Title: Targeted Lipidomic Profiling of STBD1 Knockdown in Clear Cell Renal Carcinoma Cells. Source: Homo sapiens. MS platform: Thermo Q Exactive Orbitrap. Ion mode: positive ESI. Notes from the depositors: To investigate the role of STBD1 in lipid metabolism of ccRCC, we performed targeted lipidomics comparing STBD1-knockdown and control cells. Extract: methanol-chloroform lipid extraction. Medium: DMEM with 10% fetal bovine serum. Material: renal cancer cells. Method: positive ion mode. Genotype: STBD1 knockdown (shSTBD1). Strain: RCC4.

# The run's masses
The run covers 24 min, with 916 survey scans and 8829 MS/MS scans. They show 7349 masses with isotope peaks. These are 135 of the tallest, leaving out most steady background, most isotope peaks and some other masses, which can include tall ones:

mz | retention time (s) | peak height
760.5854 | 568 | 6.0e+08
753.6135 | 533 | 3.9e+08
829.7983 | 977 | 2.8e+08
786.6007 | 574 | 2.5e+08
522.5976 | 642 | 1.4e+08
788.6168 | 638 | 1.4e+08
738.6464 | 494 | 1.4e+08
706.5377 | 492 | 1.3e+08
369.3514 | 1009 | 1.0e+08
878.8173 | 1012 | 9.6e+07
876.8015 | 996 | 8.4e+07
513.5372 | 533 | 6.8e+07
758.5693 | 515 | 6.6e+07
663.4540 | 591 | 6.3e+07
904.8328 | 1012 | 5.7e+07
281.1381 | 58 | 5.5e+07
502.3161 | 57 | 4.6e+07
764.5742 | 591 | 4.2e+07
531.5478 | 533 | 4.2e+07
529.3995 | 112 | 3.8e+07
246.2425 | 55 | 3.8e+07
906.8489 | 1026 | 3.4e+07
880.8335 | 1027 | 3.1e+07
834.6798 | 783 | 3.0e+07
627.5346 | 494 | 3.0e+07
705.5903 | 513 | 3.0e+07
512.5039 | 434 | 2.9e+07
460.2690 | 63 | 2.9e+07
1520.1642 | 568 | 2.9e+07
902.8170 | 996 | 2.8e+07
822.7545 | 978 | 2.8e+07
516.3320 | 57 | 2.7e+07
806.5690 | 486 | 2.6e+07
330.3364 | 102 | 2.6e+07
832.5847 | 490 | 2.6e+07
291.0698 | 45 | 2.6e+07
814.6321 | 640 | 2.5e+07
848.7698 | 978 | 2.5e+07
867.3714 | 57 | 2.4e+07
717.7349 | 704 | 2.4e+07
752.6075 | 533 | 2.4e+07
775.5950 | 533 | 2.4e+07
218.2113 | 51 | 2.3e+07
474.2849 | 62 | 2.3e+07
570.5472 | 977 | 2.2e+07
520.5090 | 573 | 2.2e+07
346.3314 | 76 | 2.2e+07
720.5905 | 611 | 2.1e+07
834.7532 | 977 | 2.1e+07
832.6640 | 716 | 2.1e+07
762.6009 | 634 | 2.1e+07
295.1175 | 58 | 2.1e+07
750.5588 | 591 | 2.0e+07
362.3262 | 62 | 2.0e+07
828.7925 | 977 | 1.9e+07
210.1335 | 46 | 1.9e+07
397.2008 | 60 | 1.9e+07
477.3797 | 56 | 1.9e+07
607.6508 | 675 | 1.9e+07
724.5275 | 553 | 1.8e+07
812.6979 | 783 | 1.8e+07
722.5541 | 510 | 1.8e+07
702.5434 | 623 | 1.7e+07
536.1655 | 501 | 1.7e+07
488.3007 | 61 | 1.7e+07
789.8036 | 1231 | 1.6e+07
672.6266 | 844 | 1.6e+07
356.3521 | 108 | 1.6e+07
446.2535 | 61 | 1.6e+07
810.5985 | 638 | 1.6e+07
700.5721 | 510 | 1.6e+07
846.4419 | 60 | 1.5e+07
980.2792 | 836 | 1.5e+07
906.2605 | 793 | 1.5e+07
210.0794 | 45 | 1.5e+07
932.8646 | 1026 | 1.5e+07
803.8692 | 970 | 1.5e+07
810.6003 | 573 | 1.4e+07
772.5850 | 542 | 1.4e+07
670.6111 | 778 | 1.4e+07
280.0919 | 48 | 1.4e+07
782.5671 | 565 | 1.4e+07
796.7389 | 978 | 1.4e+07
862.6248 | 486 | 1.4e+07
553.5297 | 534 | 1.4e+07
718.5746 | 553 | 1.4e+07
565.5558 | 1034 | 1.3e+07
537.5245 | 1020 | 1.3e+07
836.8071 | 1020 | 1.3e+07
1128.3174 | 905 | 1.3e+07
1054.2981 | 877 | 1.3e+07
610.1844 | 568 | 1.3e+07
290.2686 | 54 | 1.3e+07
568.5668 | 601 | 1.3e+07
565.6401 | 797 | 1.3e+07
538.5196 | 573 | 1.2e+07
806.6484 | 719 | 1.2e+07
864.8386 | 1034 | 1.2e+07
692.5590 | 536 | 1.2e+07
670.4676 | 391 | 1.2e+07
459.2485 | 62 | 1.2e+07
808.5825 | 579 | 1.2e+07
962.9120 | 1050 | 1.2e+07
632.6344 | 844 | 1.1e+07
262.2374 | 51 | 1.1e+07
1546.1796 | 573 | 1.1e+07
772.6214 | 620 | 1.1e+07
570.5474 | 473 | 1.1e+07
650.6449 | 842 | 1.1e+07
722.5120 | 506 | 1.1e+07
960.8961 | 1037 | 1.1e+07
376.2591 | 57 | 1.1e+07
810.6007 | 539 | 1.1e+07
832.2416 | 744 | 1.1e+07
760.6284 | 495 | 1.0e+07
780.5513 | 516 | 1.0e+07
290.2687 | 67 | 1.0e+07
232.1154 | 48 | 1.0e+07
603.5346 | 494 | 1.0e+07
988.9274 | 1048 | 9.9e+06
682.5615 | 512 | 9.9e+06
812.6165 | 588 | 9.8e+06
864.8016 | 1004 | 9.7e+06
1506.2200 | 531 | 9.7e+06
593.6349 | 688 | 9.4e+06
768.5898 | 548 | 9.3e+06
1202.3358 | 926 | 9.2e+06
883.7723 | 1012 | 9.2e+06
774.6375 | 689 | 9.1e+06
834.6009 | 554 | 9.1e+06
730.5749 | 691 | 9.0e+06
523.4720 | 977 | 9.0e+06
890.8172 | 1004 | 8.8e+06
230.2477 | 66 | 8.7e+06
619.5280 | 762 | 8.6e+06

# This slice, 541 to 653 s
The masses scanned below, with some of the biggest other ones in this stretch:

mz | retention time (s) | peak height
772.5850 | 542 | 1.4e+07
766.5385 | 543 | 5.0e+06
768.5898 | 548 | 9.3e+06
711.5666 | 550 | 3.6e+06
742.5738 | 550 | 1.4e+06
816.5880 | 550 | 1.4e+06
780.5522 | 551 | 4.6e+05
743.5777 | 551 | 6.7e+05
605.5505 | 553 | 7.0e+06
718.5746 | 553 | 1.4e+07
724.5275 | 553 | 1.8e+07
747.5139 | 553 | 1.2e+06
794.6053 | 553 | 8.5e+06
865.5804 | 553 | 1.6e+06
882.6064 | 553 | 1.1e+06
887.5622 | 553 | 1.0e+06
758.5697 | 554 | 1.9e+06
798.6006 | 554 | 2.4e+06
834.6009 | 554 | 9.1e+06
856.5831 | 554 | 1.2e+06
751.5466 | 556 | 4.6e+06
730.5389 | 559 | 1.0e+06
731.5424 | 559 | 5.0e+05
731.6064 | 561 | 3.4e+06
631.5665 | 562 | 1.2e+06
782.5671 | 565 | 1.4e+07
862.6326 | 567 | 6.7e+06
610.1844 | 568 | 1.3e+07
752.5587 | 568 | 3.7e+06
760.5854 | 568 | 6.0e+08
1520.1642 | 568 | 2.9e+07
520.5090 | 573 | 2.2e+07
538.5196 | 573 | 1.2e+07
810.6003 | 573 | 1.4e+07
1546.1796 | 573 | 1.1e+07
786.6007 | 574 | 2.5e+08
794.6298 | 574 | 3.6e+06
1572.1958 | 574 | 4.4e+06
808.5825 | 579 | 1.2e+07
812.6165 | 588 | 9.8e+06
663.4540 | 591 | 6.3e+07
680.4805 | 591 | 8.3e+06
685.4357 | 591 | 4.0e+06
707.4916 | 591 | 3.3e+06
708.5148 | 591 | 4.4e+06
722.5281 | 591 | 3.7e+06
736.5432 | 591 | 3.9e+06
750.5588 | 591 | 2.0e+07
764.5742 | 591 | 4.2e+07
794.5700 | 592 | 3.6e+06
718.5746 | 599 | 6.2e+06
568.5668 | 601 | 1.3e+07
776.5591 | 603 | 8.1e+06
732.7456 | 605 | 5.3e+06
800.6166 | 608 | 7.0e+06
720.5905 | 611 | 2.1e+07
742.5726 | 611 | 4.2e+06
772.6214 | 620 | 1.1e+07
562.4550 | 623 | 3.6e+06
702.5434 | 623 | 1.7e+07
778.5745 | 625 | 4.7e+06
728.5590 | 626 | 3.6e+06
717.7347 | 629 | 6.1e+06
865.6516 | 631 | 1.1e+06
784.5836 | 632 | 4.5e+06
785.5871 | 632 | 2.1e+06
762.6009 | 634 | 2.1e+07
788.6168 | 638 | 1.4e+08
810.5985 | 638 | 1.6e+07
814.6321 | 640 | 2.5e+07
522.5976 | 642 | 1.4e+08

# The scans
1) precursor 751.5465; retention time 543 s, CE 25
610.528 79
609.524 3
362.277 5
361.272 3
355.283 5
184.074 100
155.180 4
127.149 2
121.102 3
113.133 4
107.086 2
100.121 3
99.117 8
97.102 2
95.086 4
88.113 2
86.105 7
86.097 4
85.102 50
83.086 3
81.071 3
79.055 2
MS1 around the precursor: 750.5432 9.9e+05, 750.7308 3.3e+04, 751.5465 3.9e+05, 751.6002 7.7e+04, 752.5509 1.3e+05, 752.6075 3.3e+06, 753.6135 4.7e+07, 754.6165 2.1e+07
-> Ion formula C43H77NO7P+; adduct and structure open. (p = 0.97) Class: Glycerophospholipids. The selected precursor is its M+1 isotope peak.

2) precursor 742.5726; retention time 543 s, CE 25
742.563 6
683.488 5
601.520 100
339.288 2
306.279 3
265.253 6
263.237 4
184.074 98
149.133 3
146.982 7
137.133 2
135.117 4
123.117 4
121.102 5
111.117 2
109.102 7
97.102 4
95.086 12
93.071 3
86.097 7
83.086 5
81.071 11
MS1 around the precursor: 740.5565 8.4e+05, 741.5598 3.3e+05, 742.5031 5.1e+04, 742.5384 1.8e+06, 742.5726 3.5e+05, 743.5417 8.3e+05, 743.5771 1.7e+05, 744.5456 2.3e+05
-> Ion formula probably C42H81NO7P+. (p = 0.88) Class: Glycerophospholipids. The spectrum may be mixed.
Peak formulas, by exact mass:
- 81.071: C6H9+
- 83.086: C6H11+
- 86.097: C5H12N+
- 95.086: C7H11+
- 97.102: C7H13+
- 109.102: C8H13+
- 121.102: C9H13+
- 123.117: C9H15+
- 135.117: C10H15+
- 184.074: C5H15NO4P+

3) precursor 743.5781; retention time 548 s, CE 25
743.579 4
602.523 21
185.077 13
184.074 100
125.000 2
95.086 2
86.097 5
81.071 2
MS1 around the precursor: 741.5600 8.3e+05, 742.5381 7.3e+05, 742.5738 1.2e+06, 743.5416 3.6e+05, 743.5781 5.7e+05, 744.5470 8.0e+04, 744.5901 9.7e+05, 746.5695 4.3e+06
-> Likely the lipid PC O-34:3 (C42H80NO7P, [M+H]+). The selected precursor is its M+1 isotope peak. (p = 0.82)

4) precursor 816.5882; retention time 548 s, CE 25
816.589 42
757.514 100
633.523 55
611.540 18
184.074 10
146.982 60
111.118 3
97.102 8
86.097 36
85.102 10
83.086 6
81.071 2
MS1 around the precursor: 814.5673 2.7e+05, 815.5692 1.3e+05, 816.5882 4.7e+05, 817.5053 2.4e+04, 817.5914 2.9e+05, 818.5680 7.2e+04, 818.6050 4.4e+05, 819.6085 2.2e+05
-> Ion formula C46H84NNaO7P+; adduct and structure open.

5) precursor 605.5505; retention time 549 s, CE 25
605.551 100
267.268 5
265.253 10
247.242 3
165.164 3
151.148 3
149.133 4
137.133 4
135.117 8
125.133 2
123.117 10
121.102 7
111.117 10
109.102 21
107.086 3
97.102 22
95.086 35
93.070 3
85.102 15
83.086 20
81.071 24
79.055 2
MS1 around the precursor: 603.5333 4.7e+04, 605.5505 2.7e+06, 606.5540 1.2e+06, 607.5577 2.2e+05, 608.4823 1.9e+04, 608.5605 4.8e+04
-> Ion formula C39H73O4+; adduct and structure open. (p = 1.00). Class: Glycerolipids.
Peak formulas, by exact mass:
- 79.055: C6H7+
- 81.071: C6H9+
- 83.086: C6H11+
- 85.102: C6H13+
- 93.070: C7H9+
- 95.086: C7H11+
- 97.102: C7H13+
- 107.086: C8H11+
- 109.102: C8H13+
- 111.117: C8H15+
- 121.102: C9H13+
- 123.117: C9H15+
- 125.133: C9H17+
- 135.117: C10H15+
- 137.133: C10H17+
- 149.133: C11H17+
- 151.148: C11H19+
- 165.164: C12H21+
- 605.551: C39H73O4+ precursor

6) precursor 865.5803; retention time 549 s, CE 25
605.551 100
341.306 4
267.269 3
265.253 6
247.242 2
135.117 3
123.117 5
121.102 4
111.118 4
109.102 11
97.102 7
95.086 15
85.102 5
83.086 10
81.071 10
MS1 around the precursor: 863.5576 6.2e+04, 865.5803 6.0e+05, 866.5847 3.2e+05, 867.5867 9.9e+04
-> Ion formula C45H86O13P+; adduct and structure open.

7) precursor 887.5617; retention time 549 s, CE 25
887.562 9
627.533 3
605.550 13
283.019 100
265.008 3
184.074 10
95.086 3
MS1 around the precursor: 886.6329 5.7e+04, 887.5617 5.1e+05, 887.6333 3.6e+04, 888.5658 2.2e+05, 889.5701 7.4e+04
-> Elutes with scan 6, and together they fit one molecule, C45H85O13P, as [M+H]+ there and [M+Na]+ here. The ion is then C45H85NaO13P+.

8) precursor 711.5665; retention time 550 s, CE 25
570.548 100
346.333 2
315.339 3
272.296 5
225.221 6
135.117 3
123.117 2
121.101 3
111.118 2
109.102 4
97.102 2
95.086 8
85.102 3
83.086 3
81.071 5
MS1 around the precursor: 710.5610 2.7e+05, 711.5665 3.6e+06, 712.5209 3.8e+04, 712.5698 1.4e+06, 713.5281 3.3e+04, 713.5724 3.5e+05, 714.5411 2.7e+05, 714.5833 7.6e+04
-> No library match. Formula candidates: C44H75N2O5+, score 0.26. Low-mass fragments fit 95.086 C7H11+, 81.071 C6H9+.

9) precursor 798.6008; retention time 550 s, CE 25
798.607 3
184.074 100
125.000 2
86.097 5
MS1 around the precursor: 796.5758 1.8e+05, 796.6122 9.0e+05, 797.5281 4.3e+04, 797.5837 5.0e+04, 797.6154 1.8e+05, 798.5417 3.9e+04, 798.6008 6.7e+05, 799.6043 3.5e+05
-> Ion formula probably C45H85NO8P+.
Peak formulas, by exact mass:
- 86.097: C5H12N+
- 184.074: C5H15NO4P+
- 798.607: C45H85NO8P+ precursor

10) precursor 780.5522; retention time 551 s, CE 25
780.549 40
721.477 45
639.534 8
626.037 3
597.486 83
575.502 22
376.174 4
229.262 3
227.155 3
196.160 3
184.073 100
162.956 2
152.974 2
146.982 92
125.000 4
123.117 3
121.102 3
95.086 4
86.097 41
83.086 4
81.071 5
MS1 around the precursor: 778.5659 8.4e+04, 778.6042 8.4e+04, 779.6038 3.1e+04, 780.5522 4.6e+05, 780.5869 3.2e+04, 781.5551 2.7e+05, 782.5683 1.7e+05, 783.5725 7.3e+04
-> Ion formula C42H80NNaO8P+; adduct and structure open. (p = 0.99). Class: Glycerophospholipids.
Peak formulas, by exact mass:
- 81.071: C6H9+
- 86.097: C5H12N+
- 146.982: C2H5NaO4P+
- 639.534: C40H72NaO4+
- 780.549: C42H80NNaO8P+ precursor

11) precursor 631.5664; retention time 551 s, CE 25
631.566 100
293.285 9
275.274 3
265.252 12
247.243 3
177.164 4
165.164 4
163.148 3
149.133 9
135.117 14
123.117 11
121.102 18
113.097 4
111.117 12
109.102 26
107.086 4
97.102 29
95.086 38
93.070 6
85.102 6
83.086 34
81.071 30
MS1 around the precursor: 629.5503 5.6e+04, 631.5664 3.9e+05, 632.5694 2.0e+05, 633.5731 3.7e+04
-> Ion C41H75O4+, likely [M+H-H2O]+ of C41H76O5; structure open. (p = 0.95).
Peak formulas, by exact mass:
- 81.071: C6H9+
- 83.086: C6H11+
- 85.102: C6H13+
- 93.070: C7H9+
- 95.086: C7H11+
- 97.102: C7H13+
- 107.086: C8H11+
- 109.102: C8H13+
- 111.117: C8H15+
- 113.097: C7H13O+
- 121.102: C9H13+
- 123.117: C9H15+
- 135.117: C10H15+
- 149.133: C11H17+
- 177.164: C13H21+
- 247.243: C18H31+
- 275.274: C20H35+
- 293.285: C20H37O+
- 631.566: C41H75O4+ precursor

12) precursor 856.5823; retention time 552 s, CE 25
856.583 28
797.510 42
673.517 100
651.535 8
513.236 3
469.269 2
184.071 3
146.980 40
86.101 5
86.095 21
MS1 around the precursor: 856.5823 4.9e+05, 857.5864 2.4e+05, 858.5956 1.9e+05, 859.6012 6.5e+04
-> Tentatively the lipid PC 40:6 (C48H84NO8P, [M+Na]+).

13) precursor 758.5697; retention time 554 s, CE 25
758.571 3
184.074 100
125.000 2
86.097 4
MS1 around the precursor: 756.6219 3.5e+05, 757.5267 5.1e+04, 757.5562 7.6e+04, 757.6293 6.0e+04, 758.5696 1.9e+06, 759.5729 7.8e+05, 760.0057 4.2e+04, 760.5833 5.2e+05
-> [M+H]+ of PC 34:2, C42H80NO8P. (p = 0.99).
Peak formulas, by exact mass:
- 86.097: C5H12N+
- 184.074: C5H15NO4P+
- 758.571: C42H81NO8P+ precursor

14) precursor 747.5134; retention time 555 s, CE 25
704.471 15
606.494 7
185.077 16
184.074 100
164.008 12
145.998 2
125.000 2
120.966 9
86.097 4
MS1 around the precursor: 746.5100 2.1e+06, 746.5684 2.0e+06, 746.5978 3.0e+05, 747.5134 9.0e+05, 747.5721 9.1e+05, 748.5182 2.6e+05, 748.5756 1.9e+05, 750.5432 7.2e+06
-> Ion formula probably C41H74NNaO7P+. (p = 0.71) Class: Glycerophospholipids. The selected precursor is its M+1 isotope peak. The spectrum may be mixed.

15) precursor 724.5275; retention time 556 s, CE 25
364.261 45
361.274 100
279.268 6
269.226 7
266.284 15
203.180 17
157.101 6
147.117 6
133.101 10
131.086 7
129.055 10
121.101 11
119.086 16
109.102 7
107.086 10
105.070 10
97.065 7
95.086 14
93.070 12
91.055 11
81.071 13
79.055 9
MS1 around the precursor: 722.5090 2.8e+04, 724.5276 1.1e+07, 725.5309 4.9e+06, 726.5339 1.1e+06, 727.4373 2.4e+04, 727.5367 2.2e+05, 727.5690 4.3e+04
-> Ion formula C41H75NO7P+; adduct and structure open.

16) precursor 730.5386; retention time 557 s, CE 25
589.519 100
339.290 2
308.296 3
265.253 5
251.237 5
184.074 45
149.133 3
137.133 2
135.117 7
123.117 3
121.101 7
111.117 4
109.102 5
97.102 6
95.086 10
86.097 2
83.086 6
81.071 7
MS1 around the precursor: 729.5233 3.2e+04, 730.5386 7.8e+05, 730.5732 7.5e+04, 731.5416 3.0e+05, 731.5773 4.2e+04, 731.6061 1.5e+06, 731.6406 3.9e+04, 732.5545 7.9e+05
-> Ion formula C40H77NO8P+; adduct and structure open.

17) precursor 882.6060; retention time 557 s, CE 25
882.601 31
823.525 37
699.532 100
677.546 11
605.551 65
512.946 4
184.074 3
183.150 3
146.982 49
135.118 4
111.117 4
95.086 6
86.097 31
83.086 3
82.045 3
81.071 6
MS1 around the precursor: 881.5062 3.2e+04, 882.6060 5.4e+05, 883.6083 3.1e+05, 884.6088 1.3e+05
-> Appears at about the same time as scan 6, and together they fit one molecule, C45H85O13P, as [M+H]+ there and [M+NH4]+ here. So this ion is probably C45H89NO13P+.

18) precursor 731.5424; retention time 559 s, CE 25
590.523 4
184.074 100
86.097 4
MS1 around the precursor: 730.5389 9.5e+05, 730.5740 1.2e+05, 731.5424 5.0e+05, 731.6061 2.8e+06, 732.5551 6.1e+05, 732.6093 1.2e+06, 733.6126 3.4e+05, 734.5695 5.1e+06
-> Ion formula probably C40H77NO8P+. The spectrum may be mixed.

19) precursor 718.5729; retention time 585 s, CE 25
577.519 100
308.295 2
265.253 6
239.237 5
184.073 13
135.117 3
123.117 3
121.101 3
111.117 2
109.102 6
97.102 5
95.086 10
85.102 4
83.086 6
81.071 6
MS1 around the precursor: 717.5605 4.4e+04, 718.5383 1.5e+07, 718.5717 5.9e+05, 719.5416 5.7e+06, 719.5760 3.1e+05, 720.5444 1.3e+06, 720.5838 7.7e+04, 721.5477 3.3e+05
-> Ion formula probably C40H81NO7P+. A better scan would help confirm this. The spectrum may be mixed.

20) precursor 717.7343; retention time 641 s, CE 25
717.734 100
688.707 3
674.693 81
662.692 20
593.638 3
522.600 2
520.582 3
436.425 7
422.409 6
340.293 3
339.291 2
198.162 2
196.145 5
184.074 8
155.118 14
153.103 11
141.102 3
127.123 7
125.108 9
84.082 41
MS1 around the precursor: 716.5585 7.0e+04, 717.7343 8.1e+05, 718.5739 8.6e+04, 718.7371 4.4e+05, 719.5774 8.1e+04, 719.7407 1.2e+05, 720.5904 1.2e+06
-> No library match. Formula: undetermined. Low-mass fragments fit 153.103 C8H13N2O+, 127.123 C7H15N2+, 125.108 C7H13N2+, 84.082 C5H10N+.

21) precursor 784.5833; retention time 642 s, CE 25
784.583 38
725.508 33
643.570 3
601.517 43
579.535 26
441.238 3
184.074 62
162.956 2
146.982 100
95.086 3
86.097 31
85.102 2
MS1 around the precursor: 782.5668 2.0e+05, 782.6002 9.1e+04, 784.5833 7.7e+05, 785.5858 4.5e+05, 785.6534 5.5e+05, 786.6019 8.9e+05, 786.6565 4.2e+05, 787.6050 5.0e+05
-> Ion formula probably C42H84NNaO8P+. (p = 0.63). Class: Glycerophospholipids.
Peak formulas, by exact mass:
- 86.097: C5H12N+
- 146.982: C2H5NaO4P+
- 579.535: C35H72NaO4+
- 784.583: C42H84NNaO8P+ precursor

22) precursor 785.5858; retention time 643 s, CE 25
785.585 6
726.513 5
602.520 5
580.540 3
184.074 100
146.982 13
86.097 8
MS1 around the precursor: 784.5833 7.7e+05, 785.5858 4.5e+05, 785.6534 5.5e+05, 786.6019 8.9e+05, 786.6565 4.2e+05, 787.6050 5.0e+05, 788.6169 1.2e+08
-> Ion formula probably C42H84NNaO8P+. The selected precursor is its M+1 isotope peak. (p = 0.86) The spectrum may be mixed.

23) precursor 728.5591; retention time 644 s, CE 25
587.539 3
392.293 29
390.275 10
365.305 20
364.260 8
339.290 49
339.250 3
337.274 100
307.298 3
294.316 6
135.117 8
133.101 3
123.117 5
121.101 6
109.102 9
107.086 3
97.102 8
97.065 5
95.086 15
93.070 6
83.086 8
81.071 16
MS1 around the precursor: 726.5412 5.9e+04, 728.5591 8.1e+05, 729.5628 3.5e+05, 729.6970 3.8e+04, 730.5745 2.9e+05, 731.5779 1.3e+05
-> Ion formula C41H79NO7P+; adduct and structure open.

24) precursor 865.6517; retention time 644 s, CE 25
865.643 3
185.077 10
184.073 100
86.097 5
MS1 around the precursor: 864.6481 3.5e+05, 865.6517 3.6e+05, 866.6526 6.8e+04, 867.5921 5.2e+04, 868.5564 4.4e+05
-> [M+H]+ of PC 42:5, C50H90NO8P. The selected precursor is its M+1 isotope peak. (p = 0.93)

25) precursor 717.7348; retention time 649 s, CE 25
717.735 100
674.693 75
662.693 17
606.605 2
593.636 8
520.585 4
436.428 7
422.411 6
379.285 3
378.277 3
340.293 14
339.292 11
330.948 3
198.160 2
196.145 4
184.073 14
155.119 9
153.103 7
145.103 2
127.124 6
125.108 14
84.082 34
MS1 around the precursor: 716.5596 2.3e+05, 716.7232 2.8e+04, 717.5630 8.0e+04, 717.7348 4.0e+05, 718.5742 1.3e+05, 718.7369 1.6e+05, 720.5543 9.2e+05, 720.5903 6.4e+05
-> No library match. Formula: undetermined. Low-mass fragments fit 155.119 C8H15N2O+, 153.103 C8H13N2O+, 127.124 C7H15N2+, 125.108 C7H13N2+, 84.082 C5H10N+.

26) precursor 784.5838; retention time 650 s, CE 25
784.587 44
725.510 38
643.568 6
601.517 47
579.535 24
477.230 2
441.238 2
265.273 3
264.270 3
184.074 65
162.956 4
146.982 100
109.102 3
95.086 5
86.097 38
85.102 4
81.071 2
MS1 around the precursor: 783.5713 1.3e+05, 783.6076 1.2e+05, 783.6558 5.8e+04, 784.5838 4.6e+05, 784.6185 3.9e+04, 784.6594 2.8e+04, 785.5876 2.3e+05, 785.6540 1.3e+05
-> Ion formula probably C42H84NNaO8P+. (p = 0.63). Class: Glycerophospholipids.
Peak formulas, by exact mass:
- 86.097: C5H12N+
- 95.086: C7H11+
- 146.982: C2H5NaO4P+
- 579.535: C35H72NaO4+
- 643.568: C40H76NaO4+
- 784.587: C42H84NNaO8P+ precursor

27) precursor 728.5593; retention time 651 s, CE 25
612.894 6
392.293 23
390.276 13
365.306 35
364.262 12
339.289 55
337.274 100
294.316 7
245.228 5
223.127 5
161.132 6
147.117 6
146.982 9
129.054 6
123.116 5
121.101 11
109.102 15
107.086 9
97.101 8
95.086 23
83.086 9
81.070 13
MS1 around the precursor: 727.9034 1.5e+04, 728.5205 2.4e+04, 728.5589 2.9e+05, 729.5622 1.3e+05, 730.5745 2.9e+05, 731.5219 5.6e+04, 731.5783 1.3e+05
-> Ion formula C41H79NO7P+; adduct and structure open.

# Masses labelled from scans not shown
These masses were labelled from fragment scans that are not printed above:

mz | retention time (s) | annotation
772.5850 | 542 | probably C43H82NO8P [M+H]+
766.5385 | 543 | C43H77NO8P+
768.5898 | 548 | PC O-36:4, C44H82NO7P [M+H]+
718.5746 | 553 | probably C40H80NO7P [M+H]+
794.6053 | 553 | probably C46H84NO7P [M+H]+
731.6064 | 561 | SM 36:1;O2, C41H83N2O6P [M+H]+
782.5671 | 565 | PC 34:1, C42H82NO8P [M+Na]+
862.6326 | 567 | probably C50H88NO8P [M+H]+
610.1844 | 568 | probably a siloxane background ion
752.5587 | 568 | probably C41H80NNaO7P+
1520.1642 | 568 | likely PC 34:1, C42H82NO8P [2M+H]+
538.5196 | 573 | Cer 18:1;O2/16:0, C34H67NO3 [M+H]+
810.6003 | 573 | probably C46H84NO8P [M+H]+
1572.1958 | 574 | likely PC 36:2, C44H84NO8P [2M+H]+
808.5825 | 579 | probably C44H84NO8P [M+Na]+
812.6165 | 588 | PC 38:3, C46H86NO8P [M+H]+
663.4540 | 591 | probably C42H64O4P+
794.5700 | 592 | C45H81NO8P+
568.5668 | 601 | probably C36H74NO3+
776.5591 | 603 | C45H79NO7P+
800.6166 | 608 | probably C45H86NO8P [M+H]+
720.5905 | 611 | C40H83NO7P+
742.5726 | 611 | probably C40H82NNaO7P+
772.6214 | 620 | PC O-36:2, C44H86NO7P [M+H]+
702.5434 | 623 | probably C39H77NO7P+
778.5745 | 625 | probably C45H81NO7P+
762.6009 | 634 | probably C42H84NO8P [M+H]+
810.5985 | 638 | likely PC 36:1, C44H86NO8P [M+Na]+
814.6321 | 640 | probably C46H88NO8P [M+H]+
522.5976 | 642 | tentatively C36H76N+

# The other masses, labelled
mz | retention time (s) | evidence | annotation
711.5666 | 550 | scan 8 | unlabelled
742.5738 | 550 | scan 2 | tentatively C42H81NO7P+ (the spectrum may be mixed)
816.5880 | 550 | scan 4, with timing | probably [M+Na]+ of the molecule that gives 794.6053 (C46H84NO7P)
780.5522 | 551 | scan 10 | C42H80NNaO8P+
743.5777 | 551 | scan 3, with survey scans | probably an isotope peak of 742.5738
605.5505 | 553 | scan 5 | C39H73O4+
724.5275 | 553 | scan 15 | probably C41H75NO7P+
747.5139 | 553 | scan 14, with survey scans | probably an isotope peak of 746.5104
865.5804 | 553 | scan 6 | probably C45H86O13P+, which with 887.5622 and 882.6064 fits [M+H]+ of C45H85O13P
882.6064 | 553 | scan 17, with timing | probably [M+NH4]+ of the molecule that gives 865.5804 (C45H85O13P)
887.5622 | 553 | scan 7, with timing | probably [M+Na]+ of the molecule that gives 865.5804 (C45H85O13P)
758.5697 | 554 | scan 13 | PC 34:2, C42H80NO8P [M+H]+
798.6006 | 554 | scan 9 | tentatively C45H85NO8P+
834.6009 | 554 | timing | probably [M+H]+ of the molecule that gives 856.5831 (tentatively PC 40:6)
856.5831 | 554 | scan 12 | tentatively PC 40:6, C48H84NO8P [M+Na]+
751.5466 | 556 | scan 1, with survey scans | probably an isotope peak of 750.5432
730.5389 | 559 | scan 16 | probably C40H77NO8P+
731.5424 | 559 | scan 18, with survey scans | probably an isotope peak of 730.5389
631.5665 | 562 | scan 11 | probably C41H76O5 [M+H-H2O]+
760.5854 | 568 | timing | probably [M+H]+ of the molecule that gives 782.5671 (PC 34:1)
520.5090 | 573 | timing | probably [M+H-H2O]+ of the molecule that gives 538.5196 (Cer 18:1;O2/16:0)
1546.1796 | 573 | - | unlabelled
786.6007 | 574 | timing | probably [M+H]+ of the molecule that gives 1572.1958 (likely PC 36:2)
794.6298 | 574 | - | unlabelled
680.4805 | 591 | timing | probably [M+NH4]+ of the molecule that gives 663.4540 (C42H63O4P)
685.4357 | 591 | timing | probably [M+Na]+ of the molecule that gives 663.4540 (C42H63O4P)
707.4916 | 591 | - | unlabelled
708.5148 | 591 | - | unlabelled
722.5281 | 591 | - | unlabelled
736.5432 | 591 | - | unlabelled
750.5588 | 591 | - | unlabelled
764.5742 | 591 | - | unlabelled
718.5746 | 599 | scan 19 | tentatively C40H81NO7P+ (the spectrum may be mixed)
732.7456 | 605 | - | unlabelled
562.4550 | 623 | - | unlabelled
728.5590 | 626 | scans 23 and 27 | probably C41H79NO7P+
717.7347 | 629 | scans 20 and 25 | unlabelled
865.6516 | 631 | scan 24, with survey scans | probably an isotope peak of 864.6481
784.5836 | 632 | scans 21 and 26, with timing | probably [M+Na]+ of the molecule that gives 762.6009 (C42H84NO8P)
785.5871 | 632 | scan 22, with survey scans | probably an isotope peak of 784.5836
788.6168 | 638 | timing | probably [M+H]+ of the molecule that gives 810.5985 (likely PC 36:1)

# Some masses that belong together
- At 553 s, 2 masses probably come from one molecule, C46H84NO7P: 794.6053 [M+H]+ and 816.5880 [M+Na]+.
- At 553 s, 3 masses probably come from one molecule, C45H85O13P: 865.5804 [M+H]+, 887.5622 [M+Na]+ and 882.6064 [M+NH4]+.
- At 554 s, 2 masses probably come from one molecule, tentatively PC 40:6 (C48H84NO8P): 856.5831 [M+Na]+ and 834.6009 [M+H]+.
- At 565 s, 2 masses probably come from one molecule, PC 34:1 (C42H82NO8P): 782.5671 [M+Na]+ and 760.5854 [M+H]+.
- At 573 s, 2 masses probably come from one molecule, Cer 18:1;O2/16:0 (C34H67NO3): 538.5196 [M+H]+ and 520.5090 [M+H-H2O]+.
- At 574 s, 2 masses probably come from one molecule, likely PC 36:2 (C44H84NO8P): 1572.1958 [2M+H]+ and 786.6007 [M+H]+.
- At 591 s, 3 masses probably come from one molecule, C42H63O4P: 663.4540 [M+H]+, 685.4357 [M+Na]+ and 680.4805 [M+NH4]+.
- At 634 s, 2 masses probably come from one molecule, C42H84NO8P: 762.6009 [M+H]+ and 784.5836 [M+Na]+.
- At 638 s, 2 masses probably come from one molecule, likely PC 36:1 (C44H86NO8P): 810.5985 [M+Na]+ and 788.6168 [M+H]+.